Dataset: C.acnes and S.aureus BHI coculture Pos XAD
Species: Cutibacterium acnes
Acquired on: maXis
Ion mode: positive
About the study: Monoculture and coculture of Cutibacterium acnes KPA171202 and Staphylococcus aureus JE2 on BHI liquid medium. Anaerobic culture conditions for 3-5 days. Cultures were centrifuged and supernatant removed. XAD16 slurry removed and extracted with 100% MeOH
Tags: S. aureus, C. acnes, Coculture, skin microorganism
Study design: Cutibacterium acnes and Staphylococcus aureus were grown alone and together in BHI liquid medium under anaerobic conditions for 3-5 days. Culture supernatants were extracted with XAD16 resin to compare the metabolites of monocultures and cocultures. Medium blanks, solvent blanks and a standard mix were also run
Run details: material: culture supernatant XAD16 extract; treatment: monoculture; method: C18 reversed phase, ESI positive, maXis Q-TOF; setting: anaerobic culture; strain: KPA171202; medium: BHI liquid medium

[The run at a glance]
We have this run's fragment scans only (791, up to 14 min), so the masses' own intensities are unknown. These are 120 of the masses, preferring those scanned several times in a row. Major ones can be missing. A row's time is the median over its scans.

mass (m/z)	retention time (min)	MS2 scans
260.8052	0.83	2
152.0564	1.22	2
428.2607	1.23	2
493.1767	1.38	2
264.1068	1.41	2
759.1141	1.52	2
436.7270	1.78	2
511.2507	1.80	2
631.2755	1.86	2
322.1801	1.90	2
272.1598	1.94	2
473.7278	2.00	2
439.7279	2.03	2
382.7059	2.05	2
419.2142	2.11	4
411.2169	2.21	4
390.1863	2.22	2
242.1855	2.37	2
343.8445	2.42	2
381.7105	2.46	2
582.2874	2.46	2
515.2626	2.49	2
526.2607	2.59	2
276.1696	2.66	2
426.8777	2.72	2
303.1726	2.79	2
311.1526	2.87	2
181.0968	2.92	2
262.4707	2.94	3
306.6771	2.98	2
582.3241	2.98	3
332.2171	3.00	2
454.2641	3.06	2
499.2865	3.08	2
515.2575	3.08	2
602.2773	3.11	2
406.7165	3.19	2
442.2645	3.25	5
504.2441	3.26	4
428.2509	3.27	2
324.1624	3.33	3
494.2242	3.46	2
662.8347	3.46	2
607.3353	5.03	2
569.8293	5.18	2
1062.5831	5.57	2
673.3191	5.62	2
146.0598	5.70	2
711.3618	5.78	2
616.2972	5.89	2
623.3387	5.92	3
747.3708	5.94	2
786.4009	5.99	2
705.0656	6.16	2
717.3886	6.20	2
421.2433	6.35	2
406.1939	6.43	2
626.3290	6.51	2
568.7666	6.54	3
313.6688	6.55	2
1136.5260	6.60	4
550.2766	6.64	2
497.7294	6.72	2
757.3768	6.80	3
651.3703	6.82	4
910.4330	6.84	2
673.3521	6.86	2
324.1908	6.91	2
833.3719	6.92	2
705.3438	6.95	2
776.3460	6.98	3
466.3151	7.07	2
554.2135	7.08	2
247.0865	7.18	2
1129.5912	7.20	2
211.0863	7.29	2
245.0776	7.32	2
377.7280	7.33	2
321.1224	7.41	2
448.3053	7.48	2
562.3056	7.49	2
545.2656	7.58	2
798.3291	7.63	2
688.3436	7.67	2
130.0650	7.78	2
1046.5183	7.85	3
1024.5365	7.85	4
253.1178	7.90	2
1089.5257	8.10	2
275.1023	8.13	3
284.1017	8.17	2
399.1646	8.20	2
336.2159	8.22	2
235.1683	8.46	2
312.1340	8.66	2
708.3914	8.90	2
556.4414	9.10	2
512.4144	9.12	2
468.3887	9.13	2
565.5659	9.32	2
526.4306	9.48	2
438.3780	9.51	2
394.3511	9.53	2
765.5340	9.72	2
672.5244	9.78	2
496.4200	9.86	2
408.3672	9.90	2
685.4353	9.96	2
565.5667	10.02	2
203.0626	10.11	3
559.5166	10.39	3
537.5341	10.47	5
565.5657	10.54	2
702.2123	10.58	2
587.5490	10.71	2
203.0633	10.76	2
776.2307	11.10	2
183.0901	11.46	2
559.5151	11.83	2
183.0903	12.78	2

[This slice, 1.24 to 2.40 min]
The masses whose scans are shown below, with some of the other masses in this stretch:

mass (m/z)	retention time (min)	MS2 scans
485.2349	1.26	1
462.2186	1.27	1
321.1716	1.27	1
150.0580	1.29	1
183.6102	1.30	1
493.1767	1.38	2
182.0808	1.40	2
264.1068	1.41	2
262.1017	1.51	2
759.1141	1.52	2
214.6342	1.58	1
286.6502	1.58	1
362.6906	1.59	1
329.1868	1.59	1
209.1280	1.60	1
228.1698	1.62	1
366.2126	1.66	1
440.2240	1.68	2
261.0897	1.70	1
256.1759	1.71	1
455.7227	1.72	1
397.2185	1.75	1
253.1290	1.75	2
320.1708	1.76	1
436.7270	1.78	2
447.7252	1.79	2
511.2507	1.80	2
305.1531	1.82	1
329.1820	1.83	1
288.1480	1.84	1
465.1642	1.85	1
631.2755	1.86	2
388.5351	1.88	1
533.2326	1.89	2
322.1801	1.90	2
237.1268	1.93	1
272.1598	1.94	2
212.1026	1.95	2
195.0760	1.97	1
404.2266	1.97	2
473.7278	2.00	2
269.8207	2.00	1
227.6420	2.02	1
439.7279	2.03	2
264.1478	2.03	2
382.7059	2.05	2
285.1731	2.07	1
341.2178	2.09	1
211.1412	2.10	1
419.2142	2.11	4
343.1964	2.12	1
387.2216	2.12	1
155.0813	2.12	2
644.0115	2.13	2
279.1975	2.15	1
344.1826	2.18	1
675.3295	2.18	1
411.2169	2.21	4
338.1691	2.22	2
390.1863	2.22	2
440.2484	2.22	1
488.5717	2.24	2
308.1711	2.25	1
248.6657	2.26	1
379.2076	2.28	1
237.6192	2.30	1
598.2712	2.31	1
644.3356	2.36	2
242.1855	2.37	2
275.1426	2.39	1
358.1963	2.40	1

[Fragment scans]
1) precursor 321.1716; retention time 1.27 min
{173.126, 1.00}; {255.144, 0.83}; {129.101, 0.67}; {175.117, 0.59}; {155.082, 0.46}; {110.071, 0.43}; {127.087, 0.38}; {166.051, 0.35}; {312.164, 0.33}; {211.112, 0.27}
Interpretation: Low-mass fragments fit 127.087 C6H11N2O+, 110.071 C5H8N3+.

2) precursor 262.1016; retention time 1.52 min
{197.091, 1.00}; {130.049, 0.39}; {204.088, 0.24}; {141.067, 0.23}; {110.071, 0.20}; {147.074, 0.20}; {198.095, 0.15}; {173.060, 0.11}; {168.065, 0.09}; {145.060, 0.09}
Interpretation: Ion formula probably C9H16N3O6+. This scan alone may not settle the call.

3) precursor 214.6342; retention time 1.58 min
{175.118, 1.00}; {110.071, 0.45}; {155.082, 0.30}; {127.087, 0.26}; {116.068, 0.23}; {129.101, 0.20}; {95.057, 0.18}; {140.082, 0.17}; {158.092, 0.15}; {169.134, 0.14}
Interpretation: Unknown.

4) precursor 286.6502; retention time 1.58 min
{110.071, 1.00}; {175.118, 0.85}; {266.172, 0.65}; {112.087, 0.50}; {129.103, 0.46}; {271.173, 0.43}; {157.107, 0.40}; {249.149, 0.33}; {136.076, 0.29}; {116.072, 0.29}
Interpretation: Not annotated.

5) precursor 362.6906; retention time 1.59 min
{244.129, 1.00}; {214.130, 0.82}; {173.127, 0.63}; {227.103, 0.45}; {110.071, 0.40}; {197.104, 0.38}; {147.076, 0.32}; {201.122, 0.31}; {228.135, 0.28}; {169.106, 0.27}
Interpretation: Low-mass fragments fit 147.076 C5H11N2O3+.

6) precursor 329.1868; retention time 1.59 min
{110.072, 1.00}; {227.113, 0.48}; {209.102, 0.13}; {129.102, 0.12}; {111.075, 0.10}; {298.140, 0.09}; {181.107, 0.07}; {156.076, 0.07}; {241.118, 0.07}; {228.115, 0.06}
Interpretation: Low-mass fragments fit 129.102 C6H13N2O+.

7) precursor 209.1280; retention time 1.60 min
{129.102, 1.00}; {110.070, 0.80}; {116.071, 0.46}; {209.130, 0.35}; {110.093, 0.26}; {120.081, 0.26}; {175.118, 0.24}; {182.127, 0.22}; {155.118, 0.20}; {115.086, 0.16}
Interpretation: Ion formula probably C11H17N2O2+. Some main peaks are unassigned, so the spectrum may be mixed.

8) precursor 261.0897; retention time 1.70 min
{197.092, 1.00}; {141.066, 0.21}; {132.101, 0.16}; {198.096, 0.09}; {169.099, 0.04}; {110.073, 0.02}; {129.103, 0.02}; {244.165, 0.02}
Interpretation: Likely formula C10H16N2O4S ([M+H]+, ion C10H17N2O4S+). Confidence 0.81.
Fragment ions:
132.101 = C6H14NO2+
141.066 = C6H9N2O2+
197.092 = C9H13N2O3+

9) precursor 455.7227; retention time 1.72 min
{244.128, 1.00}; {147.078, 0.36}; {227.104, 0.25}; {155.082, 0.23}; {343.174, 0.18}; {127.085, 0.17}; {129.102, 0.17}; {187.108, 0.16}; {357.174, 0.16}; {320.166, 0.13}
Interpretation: No annotation.

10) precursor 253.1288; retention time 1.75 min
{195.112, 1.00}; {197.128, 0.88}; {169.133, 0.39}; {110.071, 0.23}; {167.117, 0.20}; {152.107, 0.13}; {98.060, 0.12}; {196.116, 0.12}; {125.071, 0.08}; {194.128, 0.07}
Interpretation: [M+H]+ of C11H16N4O3; a weak lead is Pro-His, O=C(O)C(Cc1cnc[nH]1)NC(=O)C1CCCN1 or something close to it. Confidence 0.51. Class: Carboxylic acids and derivatives.
Fragment ions:
98.060 = C5H8NO+
110.071 = C5H8N3+
125.071 = C6H9N2O+
152.107 = C9H14NO+
167.117 = C9H15N2O+
169.133 = C9H17N2O+
194.128 = C10H16N3O+
195.112 = C10H15N2O2+
197.128 = C10H17N2O2+
Ranked candidates for C11H16N4O3 [M+H]+:
Pro-His, O=C(O)C(Cc1cnc[nH]1)NC(=O)C1CCCN1 (39%)
Histidylproline, NC(Cc1c[nH]cn1)C(=O)N1CCCC1C(=O)O (6%)
not listed (55%)

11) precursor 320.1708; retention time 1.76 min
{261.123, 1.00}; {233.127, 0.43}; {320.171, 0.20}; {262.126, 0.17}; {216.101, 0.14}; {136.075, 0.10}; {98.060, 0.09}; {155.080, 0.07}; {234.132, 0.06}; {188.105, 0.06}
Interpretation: [M+H]+ of C15H21N5O3; a weak lead is N=C(N)NCCCC1NC(=O)C(Cc2ccc(O)cc2)NC1=O or something close to it. Confidence 0.67.
Fragment ions:
98.060 = C5H8NO+
136.075 = C8H10NO+
155.080 = C7H11N2O2+
216.101 = C13H14NO2+
233.127 = C13H17N2O2+
261.123 = C14H17N2O3+
320.171 = C15H22N5O3+ precursor

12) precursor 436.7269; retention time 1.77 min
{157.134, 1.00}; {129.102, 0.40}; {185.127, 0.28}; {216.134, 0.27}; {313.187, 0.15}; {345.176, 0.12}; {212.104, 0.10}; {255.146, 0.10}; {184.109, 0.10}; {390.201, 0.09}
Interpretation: Low-mass fragments fit 157.134 C8H17N2O+, 129.102 C6H13N2O+.

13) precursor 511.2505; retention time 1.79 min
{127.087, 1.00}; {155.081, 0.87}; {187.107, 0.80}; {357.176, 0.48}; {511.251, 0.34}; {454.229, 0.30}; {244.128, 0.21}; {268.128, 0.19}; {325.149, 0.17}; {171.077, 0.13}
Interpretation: [M+H]+ of C22H34N6O8; a weak lead is CC(NC(=O)C1CCCN1C(=O)CNC(=O)C1CC(O)CN1C(=O)C1CCCN1C(=O)CN)C(=O)O or something close to it. Confidence 0.57. Class: Polypeptides.
Fragment ions:
127.087 = C6H11N2O+
155.081 = C7H11N2O2+
171.077 = C7H11N2O3+
187.107 = C8H15N2O3+
244.128 = C10H18N3O4+
268.128 = C12H18N3O4+
325.149 = C14H21N4O5+
357.176 = C15H25N4O6+
454.229 = C20H32N5O7+
511.251 = C22H35N6O8+ precursor

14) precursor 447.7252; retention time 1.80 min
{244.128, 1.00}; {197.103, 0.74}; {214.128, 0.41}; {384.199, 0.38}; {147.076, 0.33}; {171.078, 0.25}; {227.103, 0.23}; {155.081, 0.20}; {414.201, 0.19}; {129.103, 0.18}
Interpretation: Unassigned.

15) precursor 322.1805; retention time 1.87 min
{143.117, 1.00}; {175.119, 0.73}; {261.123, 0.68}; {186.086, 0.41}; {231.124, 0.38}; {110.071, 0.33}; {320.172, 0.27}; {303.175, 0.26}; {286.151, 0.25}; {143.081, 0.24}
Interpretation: Low-mass fragments fit 143.081 C6H11N2O2+.

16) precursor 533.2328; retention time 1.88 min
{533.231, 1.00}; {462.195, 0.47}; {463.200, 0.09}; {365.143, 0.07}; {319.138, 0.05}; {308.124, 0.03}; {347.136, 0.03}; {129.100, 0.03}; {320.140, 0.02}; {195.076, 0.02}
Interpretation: [M+Na]+ of C22H34N6O8; probably CC(NC(=O)C1CCCN1C(=O)CNC(=O)C1CC(O)CN1C(=O)C1CCCN1C(=O)CN)C(=O)O or a near isomer. Confidence 0.72.

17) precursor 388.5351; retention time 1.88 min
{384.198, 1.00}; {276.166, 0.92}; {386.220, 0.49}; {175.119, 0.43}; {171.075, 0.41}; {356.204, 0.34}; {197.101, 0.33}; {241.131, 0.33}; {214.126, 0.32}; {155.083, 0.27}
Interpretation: Unknown.

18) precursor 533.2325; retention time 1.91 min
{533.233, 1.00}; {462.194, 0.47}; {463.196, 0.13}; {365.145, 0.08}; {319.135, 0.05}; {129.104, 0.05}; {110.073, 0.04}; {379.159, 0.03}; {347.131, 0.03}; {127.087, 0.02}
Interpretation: [M+Na]+ of C22H34N6O8; probably CC(NC(=O)C1CCCN1C(=O)CNC(=O)C1CC(O)CN1C(=O)C1CCCN1C(=O)CN)C(=O)O or a near isomer. Confidence 0.71.
Fragment ions:
127.087 = C6H11N2O+
462.194 = C19H29N5NaO7+
533.233 = C22H34N6NaO8+ precursor

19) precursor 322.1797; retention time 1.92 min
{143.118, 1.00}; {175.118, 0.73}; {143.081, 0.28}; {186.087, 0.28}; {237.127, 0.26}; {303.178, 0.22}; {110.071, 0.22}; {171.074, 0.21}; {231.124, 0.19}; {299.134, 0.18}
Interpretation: Low-mass fragments fit 143.118 C7H15N2O+, 143.081 C6H11N2O2+.

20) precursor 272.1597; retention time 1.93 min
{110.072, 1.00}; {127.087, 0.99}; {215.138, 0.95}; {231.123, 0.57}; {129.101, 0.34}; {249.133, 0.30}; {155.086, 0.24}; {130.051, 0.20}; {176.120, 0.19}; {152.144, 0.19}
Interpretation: Likely formula C12H21N3O4 ([M+H]+, ion C12H22N3O4+).

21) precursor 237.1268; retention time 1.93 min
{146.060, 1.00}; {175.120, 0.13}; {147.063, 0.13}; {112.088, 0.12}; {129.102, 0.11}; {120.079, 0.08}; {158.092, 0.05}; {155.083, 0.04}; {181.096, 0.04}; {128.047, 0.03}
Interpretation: Low-mass fragments fit 129.102 C6H13N2O+.

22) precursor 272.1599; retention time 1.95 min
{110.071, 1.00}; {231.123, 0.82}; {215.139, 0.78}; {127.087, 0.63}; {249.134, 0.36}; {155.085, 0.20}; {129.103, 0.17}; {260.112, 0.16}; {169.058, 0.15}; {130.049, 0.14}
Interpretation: Likely formula C12H21N3O4 ([M+H]+, ion C12H22N3O4+). Confidence 0.87.
Fragment ions:
110.071 = C5H8N3+
127.087 = C6H11N2O+
130.049 = C5H8NO3+
215.139 = C10H19N2O3+
Ranked candidates for C12H21N3O4 [M+H]+:
Gly-Pro-Val, CC(C)C(NC(=O)C1CCCN1C(=O)CN)C(=O)O (29%)
not listed (71%)

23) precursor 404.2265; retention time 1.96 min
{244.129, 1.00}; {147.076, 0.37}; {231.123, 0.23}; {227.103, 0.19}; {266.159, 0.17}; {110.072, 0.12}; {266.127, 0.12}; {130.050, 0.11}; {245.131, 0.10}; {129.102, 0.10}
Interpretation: Low-mass fragments fit 147.076 C5H11N2O3+, 130.050 C5H8NO3+.

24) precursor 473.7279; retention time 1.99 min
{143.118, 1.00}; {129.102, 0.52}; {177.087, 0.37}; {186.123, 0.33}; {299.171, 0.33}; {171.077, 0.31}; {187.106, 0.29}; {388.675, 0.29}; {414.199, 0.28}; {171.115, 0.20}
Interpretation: Low-mass fragments fit 143.118 C7H15N2O+, 129.102 C6H13N2O+.

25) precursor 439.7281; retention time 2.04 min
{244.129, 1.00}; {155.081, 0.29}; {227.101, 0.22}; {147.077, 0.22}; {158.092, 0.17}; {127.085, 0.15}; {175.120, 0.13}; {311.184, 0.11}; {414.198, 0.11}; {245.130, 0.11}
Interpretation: Low-mass fragments fit 155.081 C7H11N2O2+.

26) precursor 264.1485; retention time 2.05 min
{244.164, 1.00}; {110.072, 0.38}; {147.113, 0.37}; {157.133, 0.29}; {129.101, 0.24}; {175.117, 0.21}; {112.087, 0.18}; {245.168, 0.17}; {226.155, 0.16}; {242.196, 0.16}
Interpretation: Low-mass fragments fit 112.087 C5H10N3+.

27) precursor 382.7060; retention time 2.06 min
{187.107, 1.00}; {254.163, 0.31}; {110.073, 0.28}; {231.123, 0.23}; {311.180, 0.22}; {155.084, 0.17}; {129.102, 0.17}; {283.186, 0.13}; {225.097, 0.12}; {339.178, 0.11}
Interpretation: Not annotated.

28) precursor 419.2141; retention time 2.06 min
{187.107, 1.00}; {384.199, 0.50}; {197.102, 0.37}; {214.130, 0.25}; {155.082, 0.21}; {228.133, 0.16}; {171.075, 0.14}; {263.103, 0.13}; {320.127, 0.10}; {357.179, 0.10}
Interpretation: No annotation.

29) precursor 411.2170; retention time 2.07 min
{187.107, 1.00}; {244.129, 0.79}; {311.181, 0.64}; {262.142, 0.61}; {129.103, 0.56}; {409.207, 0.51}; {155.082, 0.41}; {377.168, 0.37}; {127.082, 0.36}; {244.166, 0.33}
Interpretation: Low-mass fragments fit 129.103 C6H13N2O+.

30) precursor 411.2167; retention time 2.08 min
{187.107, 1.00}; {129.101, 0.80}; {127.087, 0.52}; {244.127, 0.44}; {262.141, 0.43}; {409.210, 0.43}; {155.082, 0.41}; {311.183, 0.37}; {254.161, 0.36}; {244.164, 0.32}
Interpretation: No confident match or formula.

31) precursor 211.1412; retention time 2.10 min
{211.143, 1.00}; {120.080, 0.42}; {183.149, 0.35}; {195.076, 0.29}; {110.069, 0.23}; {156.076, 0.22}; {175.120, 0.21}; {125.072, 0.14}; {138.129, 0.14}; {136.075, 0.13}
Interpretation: Mass differences fit 2 H2O to 175.120.

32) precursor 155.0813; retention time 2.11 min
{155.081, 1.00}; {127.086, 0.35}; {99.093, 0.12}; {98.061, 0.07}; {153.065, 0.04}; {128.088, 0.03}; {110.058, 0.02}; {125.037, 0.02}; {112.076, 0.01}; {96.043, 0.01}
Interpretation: [M+H]+ of C7H10N2O2; a weak lead is Cyclo-prolylglycine, O=C1NCC(=O)N2CCCC12 or something close to it. Confidence 0.63. Class: Carboxylic acids and derivatives. This scan alone may not settle the call.
Fragment ions:
112.076 = C6H10NO+
127.086 = C6H11N2O+
155.081 = C7H11N2O2+ precursor

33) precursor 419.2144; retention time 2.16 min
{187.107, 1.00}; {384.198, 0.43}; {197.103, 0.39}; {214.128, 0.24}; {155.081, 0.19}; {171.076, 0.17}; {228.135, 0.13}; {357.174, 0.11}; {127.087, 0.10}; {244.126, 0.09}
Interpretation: Low-mass fragments fit 171.076 C7H11N2O3+, 127.087 C6H11N2O+.

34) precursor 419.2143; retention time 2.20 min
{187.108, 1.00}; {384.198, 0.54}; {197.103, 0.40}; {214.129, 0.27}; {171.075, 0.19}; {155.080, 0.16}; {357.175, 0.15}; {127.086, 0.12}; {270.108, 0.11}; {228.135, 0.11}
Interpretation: Low-mass fragments fit 171.075 C7H11N2O3+.

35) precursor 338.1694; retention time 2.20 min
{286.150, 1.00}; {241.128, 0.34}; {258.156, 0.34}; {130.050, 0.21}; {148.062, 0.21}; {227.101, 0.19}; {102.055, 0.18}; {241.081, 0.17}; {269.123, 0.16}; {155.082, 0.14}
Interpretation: Low-mass fragments fit 130.050 C5H8NO3+, 102.055 C4H8NO2+.

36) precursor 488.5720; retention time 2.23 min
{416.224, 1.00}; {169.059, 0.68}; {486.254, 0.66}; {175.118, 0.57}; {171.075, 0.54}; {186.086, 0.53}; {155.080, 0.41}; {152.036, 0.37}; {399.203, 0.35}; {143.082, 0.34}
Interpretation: Low-mass fragments fit 171.075 C7H11N2O3+.

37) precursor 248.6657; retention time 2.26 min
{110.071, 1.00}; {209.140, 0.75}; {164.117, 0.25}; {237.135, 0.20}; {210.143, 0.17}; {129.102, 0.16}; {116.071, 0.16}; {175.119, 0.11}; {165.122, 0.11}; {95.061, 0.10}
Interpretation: Unassigned.

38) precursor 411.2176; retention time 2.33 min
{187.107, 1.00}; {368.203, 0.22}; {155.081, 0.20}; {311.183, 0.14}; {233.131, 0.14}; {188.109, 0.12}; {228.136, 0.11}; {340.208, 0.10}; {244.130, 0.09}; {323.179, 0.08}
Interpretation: Low-mass fragments fit 155.081 C7H11N2O2+.

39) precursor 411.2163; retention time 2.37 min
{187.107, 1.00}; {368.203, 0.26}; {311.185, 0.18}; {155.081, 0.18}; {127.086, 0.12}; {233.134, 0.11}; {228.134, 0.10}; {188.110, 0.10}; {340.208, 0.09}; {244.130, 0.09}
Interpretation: Low-mass fragments fit 127.086 C6H11N2O+.

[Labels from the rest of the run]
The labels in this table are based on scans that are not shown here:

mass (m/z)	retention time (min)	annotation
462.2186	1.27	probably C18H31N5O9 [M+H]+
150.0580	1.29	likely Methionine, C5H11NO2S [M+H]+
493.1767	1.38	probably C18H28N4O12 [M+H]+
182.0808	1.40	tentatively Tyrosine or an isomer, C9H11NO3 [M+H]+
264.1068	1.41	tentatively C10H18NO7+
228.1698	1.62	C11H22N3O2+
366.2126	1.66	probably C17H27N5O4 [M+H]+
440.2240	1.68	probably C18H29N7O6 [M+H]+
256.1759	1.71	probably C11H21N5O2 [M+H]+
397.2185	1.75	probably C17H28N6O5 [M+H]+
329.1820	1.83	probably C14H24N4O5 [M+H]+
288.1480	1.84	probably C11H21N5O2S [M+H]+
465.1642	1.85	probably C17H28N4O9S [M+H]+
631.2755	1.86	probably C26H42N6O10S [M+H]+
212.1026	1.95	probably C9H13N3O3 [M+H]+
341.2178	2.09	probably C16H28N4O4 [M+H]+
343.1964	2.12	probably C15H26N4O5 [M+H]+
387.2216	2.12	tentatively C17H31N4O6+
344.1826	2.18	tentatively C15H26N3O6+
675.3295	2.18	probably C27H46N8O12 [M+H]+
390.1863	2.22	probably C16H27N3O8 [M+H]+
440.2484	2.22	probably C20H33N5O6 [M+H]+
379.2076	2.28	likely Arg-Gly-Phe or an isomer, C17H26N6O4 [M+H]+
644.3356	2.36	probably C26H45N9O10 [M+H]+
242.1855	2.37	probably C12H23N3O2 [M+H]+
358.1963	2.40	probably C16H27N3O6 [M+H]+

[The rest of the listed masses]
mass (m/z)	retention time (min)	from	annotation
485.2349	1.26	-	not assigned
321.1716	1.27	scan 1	not assigned
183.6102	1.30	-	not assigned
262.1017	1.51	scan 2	tentatively C9H16N3O6+
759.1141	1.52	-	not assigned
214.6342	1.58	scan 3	not assigned
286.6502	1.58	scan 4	not assigned
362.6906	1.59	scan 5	not assigned
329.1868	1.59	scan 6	not assigned
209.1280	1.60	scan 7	tentatively C11H17N2O2+ (the spectrum may be mixed)
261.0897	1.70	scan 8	probably C10H16N2O4S [M+H]+
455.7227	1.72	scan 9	not assigned
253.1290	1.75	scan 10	tentatively Pro-His or an isomer, C11H16N4O3 [M+H]+
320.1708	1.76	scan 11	tentatively N=C(N)NCCCC1NC(=O)C(Cc2ccc(O)cc2)NC1=O or an isomer, C15H21N5O3 [M+H]+
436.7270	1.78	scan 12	not assigned
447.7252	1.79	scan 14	not assigned
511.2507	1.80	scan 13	tentatively CC(NC(=O)C1CCCN1C(=O)CNC(=O)C1CC(O)CN1C(=O)C1CCCN1C(=O)CN)C(=O)O or an isomer, C22H34N6O8 [M+H]+
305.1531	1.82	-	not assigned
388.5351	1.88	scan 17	not assigned
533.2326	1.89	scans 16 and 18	likely CC(NC(=O)C1CCCN1C(=O)CNC(=O)C1CC(O)CN1C(=O)C1CCCN1C(=O)CN)C(=O)O or an isomer, C22H34N6O8 [M+Na]+
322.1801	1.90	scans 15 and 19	not assigned
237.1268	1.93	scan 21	not assigned
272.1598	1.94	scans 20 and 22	probably C12H21N3O4 [M+H]+
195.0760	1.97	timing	probably [M+H-NH3]+ of the molecule that gives 212.1026 (C9H13N3O3)
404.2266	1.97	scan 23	not assigned
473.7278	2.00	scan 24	not assigned
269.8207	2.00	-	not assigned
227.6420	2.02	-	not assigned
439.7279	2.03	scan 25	not assigned
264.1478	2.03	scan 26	not assigned
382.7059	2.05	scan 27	not assigned
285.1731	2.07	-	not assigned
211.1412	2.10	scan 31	not assigned
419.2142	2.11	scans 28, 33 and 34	not assigned
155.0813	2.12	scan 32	tentatively Cyclo-prolylglycine or an isomer, C7H10N2O2 [M+H]+
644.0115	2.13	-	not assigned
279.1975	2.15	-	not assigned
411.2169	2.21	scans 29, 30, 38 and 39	not assigned
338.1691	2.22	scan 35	not assigned
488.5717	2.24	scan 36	not assigned
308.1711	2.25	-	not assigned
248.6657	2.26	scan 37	not assigned
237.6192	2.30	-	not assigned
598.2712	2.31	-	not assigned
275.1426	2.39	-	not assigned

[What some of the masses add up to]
- At 1.95 min, 2 masses probably come from one molecule, C9H13N3O3: 212.1026 [M+H]+ and 195.0760 [M+H-NH3]+.